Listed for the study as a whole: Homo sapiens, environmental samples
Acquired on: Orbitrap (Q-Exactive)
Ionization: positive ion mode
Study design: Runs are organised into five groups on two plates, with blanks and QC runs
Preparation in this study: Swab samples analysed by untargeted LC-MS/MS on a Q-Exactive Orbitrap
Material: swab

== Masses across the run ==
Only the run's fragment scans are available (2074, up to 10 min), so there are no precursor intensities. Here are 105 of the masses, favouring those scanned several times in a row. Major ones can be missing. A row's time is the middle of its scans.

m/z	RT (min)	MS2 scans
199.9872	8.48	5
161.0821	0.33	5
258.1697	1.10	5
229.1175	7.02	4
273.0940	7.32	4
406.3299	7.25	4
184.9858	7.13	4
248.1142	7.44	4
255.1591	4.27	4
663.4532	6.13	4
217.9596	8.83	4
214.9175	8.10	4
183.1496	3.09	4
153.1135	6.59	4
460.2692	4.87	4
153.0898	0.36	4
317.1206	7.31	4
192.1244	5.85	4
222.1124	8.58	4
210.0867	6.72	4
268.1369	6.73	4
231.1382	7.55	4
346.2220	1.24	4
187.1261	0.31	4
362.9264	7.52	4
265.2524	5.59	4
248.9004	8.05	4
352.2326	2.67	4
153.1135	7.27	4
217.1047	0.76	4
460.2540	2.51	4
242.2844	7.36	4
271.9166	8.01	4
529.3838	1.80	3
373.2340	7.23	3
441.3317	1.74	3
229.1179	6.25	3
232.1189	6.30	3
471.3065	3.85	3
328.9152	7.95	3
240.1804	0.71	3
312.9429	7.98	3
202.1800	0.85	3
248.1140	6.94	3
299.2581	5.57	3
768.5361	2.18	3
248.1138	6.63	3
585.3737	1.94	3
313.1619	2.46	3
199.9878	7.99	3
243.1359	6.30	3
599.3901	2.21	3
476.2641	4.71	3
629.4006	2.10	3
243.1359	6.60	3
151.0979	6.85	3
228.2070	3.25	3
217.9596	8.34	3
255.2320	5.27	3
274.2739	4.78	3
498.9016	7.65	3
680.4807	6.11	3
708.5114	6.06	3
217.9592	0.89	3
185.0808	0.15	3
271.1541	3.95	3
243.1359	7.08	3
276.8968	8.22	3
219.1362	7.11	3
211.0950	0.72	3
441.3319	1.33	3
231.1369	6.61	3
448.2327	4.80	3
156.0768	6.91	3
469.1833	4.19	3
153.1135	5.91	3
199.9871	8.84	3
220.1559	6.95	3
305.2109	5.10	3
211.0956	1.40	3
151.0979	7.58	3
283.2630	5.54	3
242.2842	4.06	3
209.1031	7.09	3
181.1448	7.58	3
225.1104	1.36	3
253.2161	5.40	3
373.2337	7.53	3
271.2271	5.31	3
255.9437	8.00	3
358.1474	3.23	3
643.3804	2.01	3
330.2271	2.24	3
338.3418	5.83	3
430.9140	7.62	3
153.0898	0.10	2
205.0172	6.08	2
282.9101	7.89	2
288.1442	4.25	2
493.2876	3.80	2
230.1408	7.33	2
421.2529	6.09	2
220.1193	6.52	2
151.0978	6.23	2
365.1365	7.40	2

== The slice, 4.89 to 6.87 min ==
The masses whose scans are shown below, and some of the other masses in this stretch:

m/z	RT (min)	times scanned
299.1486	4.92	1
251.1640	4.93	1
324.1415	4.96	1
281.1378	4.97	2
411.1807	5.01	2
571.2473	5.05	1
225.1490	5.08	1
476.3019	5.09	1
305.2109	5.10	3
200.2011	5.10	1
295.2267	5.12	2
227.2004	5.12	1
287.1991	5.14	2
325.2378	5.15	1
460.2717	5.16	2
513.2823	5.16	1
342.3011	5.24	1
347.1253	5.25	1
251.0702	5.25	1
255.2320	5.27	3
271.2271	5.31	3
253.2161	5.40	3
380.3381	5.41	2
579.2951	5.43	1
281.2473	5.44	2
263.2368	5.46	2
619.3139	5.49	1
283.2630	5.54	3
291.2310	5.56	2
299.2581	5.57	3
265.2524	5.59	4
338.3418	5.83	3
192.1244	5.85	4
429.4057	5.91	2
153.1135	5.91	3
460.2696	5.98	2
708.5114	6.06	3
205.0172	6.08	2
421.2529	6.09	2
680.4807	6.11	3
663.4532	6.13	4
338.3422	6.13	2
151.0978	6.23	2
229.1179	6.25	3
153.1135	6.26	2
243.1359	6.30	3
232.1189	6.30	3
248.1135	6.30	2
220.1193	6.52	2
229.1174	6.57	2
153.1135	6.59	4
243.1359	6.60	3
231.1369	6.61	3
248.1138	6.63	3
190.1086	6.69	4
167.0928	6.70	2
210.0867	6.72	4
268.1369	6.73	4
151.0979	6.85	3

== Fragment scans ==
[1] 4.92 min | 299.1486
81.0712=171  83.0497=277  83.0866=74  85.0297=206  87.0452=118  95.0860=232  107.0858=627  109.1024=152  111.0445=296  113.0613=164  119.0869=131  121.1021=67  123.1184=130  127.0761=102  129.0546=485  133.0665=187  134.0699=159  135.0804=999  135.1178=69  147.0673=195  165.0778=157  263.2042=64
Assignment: Ion formula C15H23O6+; adduct and structure open. This ion alone may not settle the call. Confidence 0.92.
Peak formulas, by exact mass: m/z 135.1178 C10H15+; m/z 135.0804 C9H11O+; m/z 129.0546 C6H9O3+; m/z 127.0761 C7H11O2+; m/z 121.1021 C9H13+; m/z 111.0445 C6H7O2+; m/z 109.1024 C8H13+; m/z 107.0858 C8H11+; m/z 95.0860 C7H11+; m/z 87.0452 C4H7O2+; m/z 83.0866 C6H11+; m/z 83.0497 C5H7O+

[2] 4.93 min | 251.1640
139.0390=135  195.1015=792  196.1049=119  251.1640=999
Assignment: Ion formula C15H23O3+; adduct and structure open. Confidence 1.00. Likely class: Benzene and substituted derivatives.
Peak formulas, by exact mass: m/z 251.1640 C15H23O3+ (precursor); m/z 195.1015 C11H15O3+; m/z 139.0390 C7H7O3+

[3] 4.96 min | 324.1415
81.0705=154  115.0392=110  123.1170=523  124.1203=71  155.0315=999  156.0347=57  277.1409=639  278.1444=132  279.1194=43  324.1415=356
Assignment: Ion C14H23NNaO6+, likely [M+Na]+ of C14H23NO6; structure open. Confidence 0.97. Likely class: Fatty Acyls.
Peak formulas, by exact mass: m/z 324.1415 C14H23NNaO6+ (precursor); m/z 155.0315 C5H8NaO4+; m/z 115.0392 C5H7O3+; m/z 81.0705 C6H9+

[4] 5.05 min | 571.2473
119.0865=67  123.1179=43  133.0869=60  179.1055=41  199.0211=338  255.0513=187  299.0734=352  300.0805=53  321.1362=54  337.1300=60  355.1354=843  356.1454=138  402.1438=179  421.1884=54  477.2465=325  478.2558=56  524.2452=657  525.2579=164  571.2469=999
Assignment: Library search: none. No confident formula. Fragments with one fitting formula: 133.0869 C6H13O3+, 119.0865 C9H11+.

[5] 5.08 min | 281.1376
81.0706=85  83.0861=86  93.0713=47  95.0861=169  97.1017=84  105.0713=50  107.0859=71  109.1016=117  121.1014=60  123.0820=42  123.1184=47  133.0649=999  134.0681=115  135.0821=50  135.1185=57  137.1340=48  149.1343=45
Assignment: Ion formula C15H21O5+; adduct and structure open. Confidence 0.99.
Peak formulas, by exact mass: m/z 133.0649 C9H9O+; m/z 121.1014 C9H13+; m/z 109.1016 C8H13+; m/z 107.0859 C8H11+; m/z 97.1017 C7H13+; m/z 95.0861 C7H11+; m/z 83.0861 C6H11+; m/z 81.0706 C6H9+

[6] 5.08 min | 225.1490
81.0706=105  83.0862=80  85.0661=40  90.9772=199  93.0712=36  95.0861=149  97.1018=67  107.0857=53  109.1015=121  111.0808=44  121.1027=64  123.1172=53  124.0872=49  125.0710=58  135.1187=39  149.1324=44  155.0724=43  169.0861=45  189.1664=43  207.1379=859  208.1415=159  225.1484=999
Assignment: Ion formula probably C13H21O3+. Confidence 0.81.
Peak formulas, by exact mass: m/z 225.1484 C13H21O3+ (precursor); m/z 207.1379 C13H19O2+; m/z 169.0861 C9H13O3+; m/z 149.1324 C11H17+; m/z 111.0808 C7H11O+; m/z 109.1015 C8H13+; m/z 107.0857 C8H11+; m/z 97.1018 C7H13+; m/z 95.0861 C7H11+; m/z 83.0862 C6H11+; m/z 81.0706 C6H9+

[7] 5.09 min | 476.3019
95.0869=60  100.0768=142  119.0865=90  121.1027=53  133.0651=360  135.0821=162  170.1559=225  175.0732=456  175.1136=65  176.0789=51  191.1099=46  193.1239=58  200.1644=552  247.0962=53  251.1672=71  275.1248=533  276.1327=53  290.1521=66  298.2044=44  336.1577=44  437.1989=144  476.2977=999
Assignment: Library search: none. No confident formula. Fragments with one fitting formula: 119.0865 C9H11+.

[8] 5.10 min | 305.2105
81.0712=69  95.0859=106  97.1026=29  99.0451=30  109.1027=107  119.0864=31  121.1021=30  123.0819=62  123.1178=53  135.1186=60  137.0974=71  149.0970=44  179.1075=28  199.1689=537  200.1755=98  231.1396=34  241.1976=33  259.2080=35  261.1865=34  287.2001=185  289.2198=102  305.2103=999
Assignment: Ion formula C19H29O3+; adduct and structure open. Confidence 0.99.
Peak formulas, by exact mass: m/z 305.2103 C19H29O3+ (precursor); m/z 287.2001 C19H27O2+; m/z 261.1865 C17H25O2+; m/z 231.1396 C15H19O2+; m/z 199.1689 C12H23O2+; m/z 179.1075 C11H15O2+; m/z 149.0970 C10H13O+; m/z 137.0974 C9H13O+; m/z 121.1021 C9H13+; m/z 119.0864 C9H11+; m/z 99.0451 C5H7O2+; m/z 95.0859 C7H11+

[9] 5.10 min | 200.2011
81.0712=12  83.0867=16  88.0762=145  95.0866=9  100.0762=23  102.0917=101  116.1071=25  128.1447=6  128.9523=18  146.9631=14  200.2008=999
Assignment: Ion C12H26NO+, likely [M+H]+ of C12H25NO; structure open. Confidence 0.99.
Peak formulas, by exact mass: m/z 200.2008 C12H26NO+ (precursor); m/z 128.1447 C8H18N+; m/z 116.1071 C6H14NO+; m/z 102.0917 C5H12NO+; m/z 100.0762 C5H10NO+; m/z 95.0866 C7H11+; m/z 88.0762 C4H10NO+; m/z 83.0867 C6H11+
Chance of each structure for C12H25NO [M+H]+: Dodecanamide, CCCCCCCCCCCC(N)=O, p=44%; N,N-Dimethyldecanamide, CCCCCCCCCC(=O)N(C)C, p=5%; something else, p=51%

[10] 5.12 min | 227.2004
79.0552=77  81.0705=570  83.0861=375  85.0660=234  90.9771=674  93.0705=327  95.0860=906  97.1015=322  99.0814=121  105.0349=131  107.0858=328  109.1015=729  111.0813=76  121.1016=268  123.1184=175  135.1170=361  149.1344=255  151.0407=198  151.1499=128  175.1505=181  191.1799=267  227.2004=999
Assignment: Ion C14H27O2+, likely [M+H]+ of C14H26O2; structure open. Confidence 0.98.
Peak formulas, by exact mass: m/z 227.2004 C14H27O2+ (precursor); m/z 191.1799 C14H23+; m/z 121.1016 C9H13+; m/z 111.0813 C7H11O+; m/z 109.1015 C8H13+; m/z 107.0858 C8H11+; m/z 99.0814 C6H11O+; m/z 97.1015 C7H13+; m/z 95.0860 C7H11+; m/z 93.0705 C7H9+; m/z 83.0861 C6H11+; m/z 81.0705 C6H9+; m/z 79.0552 C6H7+

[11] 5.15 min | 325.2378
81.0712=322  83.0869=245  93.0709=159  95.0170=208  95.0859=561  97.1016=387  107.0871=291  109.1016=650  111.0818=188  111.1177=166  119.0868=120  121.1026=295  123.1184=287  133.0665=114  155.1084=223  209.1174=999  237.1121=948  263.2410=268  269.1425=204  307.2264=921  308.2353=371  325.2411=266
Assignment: Ion formula C19H33O4+; adduct and structure open. Confidence 0.91.
Peak formulas, by exact mass: m/z 325.2411 C19H33O4+ (precursor); m/z 308.2353 C19H32O3+•; m/z 307.2264 C19H31O3+; m/z 209.1174 C12H17O3+; m/z 119.0868 C9H11+; m/z 111.1177 C8H15+; m/z 109.1016 C8H13+; m/z 97.1016 C7H13+; m/z 95.0859 C7H11+; m/z 93.0709 C7H9+

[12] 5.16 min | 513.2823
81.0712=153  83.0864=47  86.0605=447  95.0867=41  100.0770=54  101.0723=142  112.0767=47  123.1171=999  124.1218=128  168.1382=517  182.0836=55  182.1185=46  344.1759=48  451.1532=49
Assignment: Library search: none. No confident formula. Fragments with one fitting formula: 86.0605 C4H8NO+.

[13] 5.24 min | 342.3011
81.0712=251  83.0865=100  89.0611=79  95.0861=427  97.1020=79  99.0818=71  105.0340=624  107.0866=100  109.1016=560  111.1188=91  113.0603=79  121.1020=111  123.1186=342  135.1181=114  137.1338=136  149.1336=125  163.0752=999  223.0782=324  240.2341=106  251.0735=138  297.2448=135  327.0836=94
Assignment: Ion C20H40NO3+, likely [M+NH4]+ of C20H36O3; structure open. Confidence 0.82.
Peak formulas, by exact mass: m/z 149.1336 C11H17+; m/z 137.1338 C10H17+; m/z 135.1181 C10H15+; m/z 121.1020 C9H13+; m/z 113.0603 C6H9O2+; m/z 109.1016 C8H13+; m/z 107.0866 C8H11+; m/z 105.0340 C7H5O+; m/z 97.1020 C7H13+; m/z 95.0861 C7H11+; m/z 83.0865 C6H11+

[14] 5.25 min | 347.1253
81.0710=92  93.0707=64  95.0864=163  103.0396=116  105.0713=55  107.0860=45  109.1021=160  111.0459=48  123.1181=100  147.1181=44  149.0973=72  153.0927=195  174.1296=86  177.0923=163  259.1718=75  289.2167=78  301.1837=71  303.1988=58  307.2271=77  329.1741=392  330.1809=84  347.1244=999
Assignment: Ion formula probably C20H20NaO4+. This ion alone may not settle the call.

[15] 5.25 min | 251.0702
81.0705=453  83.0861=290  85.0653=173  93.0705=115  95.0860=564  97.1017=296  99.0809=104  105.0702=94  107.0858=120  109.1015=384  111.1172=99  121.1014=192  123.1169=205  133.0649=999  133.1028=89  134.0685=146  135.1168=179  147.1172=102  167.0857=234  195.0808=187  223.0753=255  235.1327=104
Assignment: Ion formula probably C16H11O3+.

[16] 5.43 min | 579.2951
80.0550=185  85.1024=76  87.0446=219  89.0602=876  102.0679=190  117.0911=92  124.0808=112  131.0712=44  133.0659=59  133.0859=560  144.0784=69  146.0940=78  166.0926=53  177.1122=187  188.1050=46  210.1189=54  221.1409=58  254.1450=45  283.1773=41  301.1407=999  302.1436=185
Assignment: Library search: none. No confident formula. Fragments with one fitting formula: 89.0602 C4H9O2+, 87.0446 C4H7O2+. Possible markers: 89.0602 (polyethylene glycol unit).

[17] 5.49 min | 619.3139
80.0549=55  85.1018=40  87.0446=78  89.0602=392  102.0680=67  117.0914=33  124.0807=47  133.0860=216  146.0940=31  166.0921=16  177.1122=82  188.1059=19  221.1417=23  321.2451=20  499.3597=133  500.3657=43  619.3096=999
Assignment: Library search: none. No confident formula. Fragments with one fitting formula: 117.0914 C6H13O2+, 89.0602 C4H9O2+, 87.0446 C4H7O2+, 85.1018 C6H13+. Possible markers: 89.0602 (polyethylene glycol unit).

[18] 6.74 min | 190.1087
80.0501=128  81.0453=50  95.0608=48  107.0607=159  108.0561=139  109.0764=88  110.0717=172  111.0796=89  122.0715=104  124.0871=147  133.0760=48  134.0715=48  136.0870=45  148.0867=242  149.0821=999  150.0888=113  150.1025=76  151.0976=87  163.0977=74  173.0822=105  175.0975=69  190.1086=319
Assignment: Ion formula C9H12N5+; adduct and structure open. Confidence 0.97.
Peak formulas, by exact mass: m/z 190.1086 C9H12N5+ (precursor); m/z 173.0822 C9H9N4+; m/z 163.0977 C8H11N4+; m/z 151.0976 C7H11N4+; m/z 150.1025 C8H12N3+; m/z 149.0821 C7H9N4+; m/z 148.0867 C8H10N3+; m/z 136.0870 C7H10N3+; m/z 134.0715 C7H8N3+; m/z 133.0760 C8H9N2+; m/z 124.0871 C6H10N3+; m/z 122.0715 C6H8N3+; m/z 110.0717 C5H8N3+; m/z 109.0764 C6H9N2+; m/z 108.0561 C5H6N3+; m/z 107.0607 C6H7N2+; m/z 95.0608 C5H7N2+; m/z 81.0453 C4H5N2+; m/z 80.0501 C5H6N+

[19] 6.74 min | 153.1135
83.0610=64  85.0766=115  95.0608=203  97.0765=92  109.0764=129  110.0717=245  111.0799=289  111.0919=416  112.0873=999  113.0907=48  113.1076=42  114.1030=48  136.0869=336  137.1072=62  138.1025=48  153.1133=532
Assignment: Ion formula C7H13N4+; adduct and structure open. Confidence 1.00.
Peak formulas, by exact mass: m/z 153.1133 C7H13N4+ (precursor); m/z 136.0869 C7H10N3+; m/z 114.1030 C5H12N3+; m/z 113.1076 C6H13N2+; m/z 112.0873 C5H10N3+; m/z 111.0919 C6H11N2+; m/z 110.0717 C5H8N3+; m/z 109.0764 C6H9N2+; m/z 97.0765 C5H9N2+; m/z 95.0608 C5H7N2+; m/z 85.0766 C4H9N2+; m/z 83.0610 C4H7N2+

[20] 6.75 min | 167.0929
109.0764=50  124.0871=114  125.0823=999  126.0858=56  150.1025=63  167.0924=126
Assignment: Ion C7H11N4O+, likely [M+H]+ of C7H10N4O; structure open. Confidence 0.95. Likely class: Organonitrogen compounds.
Peak formulas, by exact mass: m/z 167.0924 C7H11N4O+ (precursor); m/z 125.0823 C5H9N4+; m/z 124.0871 C6H10N3+; m/z 109.0764 C6H9N2+
Chance of each structure for C7H10N4O [M+H]+: CC(=O)Nc1nc(C)nc(C)n1 (in silico), p=6%; CC(=O)Nc1nnc(C)c(C)n1 (in silico), p=5%; N-[6-(methylamino)pyrimidin-4-yl]acetamide, CNc1cc(NC(C)=O)ncn1, p=4%; something else, p=85%

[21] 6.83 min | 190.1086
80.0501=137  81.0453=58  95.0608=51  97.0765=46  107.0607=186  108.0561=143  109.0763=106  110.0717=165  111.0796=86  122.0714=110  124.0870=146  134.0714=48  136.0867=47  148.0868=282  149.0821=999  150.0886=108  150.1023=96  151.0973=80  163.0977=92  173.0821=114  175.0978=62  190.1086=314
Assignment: Ion formula C9H12N5+; adduct and structure open. Confidence 0.97.
Peak formulas, by exact mass: m/z 190.1086 C9H12N5+ (precursor); m/z 173.0821 C9H9N4+; m/z 163.0977 C8H11N4+; m/z 151.0973 C7H11N4+; m/z 150.1023 C8H12N3+; m/z 149.0821 C7H9N4+; m/z 148.0868 C8H10N3+; m/z 136.0867 C7H10N3+; m/z 134.0714 C7H8N3+; m/z 124.0870 C6H10N3+; m/z 122.0714 C6H8N3+; m/z 110.0717 C5H8N3+; m/z 109.0763 C6H9N2+; m/z 108.0561 C5H6N3+; m/z 107.0607 C6H7N2+; m/z 97.0765 C5H9N2+; m/z 95.0608 C5H7N2+; m/z 81.0453 C4H5N2+; m/z 80.0501 C5H6N+

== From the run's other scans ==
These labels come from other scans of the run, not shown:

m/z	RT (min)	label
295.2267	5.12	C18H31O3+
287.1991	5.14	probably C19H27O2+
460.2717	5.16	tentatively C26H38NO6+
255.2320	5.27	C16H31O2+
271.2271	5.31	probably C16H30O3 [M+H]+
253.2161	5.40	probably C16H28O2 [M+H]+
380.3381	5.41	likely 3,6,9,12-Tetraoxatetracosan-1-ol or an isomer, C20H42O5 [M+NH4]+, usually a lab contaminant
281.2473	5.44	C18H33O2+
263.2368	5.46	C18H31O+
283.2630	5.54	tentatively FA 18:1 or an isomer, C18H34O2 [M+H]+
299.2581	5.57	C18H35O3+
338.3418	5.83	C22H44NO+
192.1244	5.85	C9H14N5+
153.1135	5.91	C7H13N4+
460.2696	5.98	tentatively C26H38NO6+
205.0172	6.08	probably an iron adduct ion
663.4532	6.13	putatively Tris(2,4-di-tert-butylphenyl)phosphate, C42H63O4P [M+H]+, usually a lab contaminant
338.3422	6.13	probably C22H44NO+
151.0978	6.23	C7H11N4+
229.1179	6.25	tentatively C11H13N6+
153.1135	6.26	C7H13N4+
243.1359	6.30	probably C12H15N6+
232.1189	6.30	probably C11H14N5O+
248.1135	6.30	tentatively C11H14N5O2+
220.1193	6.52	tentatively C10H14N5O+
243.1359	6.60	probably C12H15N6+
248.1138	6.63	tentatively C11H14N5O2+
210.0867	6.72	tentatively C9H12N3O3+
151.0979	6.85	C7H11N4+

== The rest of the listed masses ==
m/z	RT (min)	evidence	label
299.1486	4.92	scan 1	probably C15H23O6+
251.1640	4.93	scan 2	C15H23O3+
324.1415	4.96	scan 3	probably C14H23NO6 [M+Na]+
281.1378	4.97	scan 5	C15H21O5+
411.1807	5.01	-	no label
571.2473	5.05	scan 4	no label
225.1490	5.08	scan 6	tentatively C13H21O3+
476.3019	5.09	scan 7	no label
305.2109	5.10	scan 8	C19H29O3+
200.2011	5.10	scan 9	probably C12H25NO [M+H]+
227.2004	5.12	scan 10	probably C14H26O2 [M+H]+
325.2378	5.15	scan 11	C19H33O4+
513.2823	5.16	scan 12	no label
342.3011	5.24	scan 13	probably C20H36O3 [M+NH4]+
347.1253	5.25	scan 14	tentatively C20H20NaO4+
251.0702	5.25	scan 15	tentatively C16H11O3+
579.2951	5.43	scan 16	no label
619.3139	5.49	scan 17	no label
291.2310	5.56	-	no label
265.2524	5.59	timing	probably [M+H-H2O]+ of the molecule that gives 283.2630 (tentatively FA 18:1 or an isomer)
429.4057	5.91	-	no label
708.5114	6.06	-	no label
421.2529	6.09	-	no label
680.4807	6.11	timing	probably [M+NH4]+ of the molecule that gives 663.4532 (putatively Tris(2,4-di-tert-butylphenyl)phosphate), usually a lab contaminant
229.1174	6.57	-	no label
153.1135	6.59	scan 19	C7H13N4+
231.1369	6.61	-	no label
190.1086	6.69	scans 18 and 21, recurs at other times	C9H12N5+ (perhaps background, or a peak's tail)
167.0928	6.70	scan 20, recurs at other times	probably C7H10N4O [M+H]+ (perhaps background, or a peak's tail)
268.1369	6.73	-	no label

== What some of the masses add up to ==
- At 5.54 min, 2 masses probably come from one molecule, tentatively FA 18:1 or an isomer (C18H34O2): 283.2630 [M+H]+ and 265.2524 [M+H-H2O]+.
- At 6.13 min, 2 masses probably come from one molecule, putatively Tris(2,4-di-tert-butylphenyl)phosphate (C42H63O4P), usually a lab contaminant: 663.4532 [M+H]+ and 680.4807 [M+NH4]+.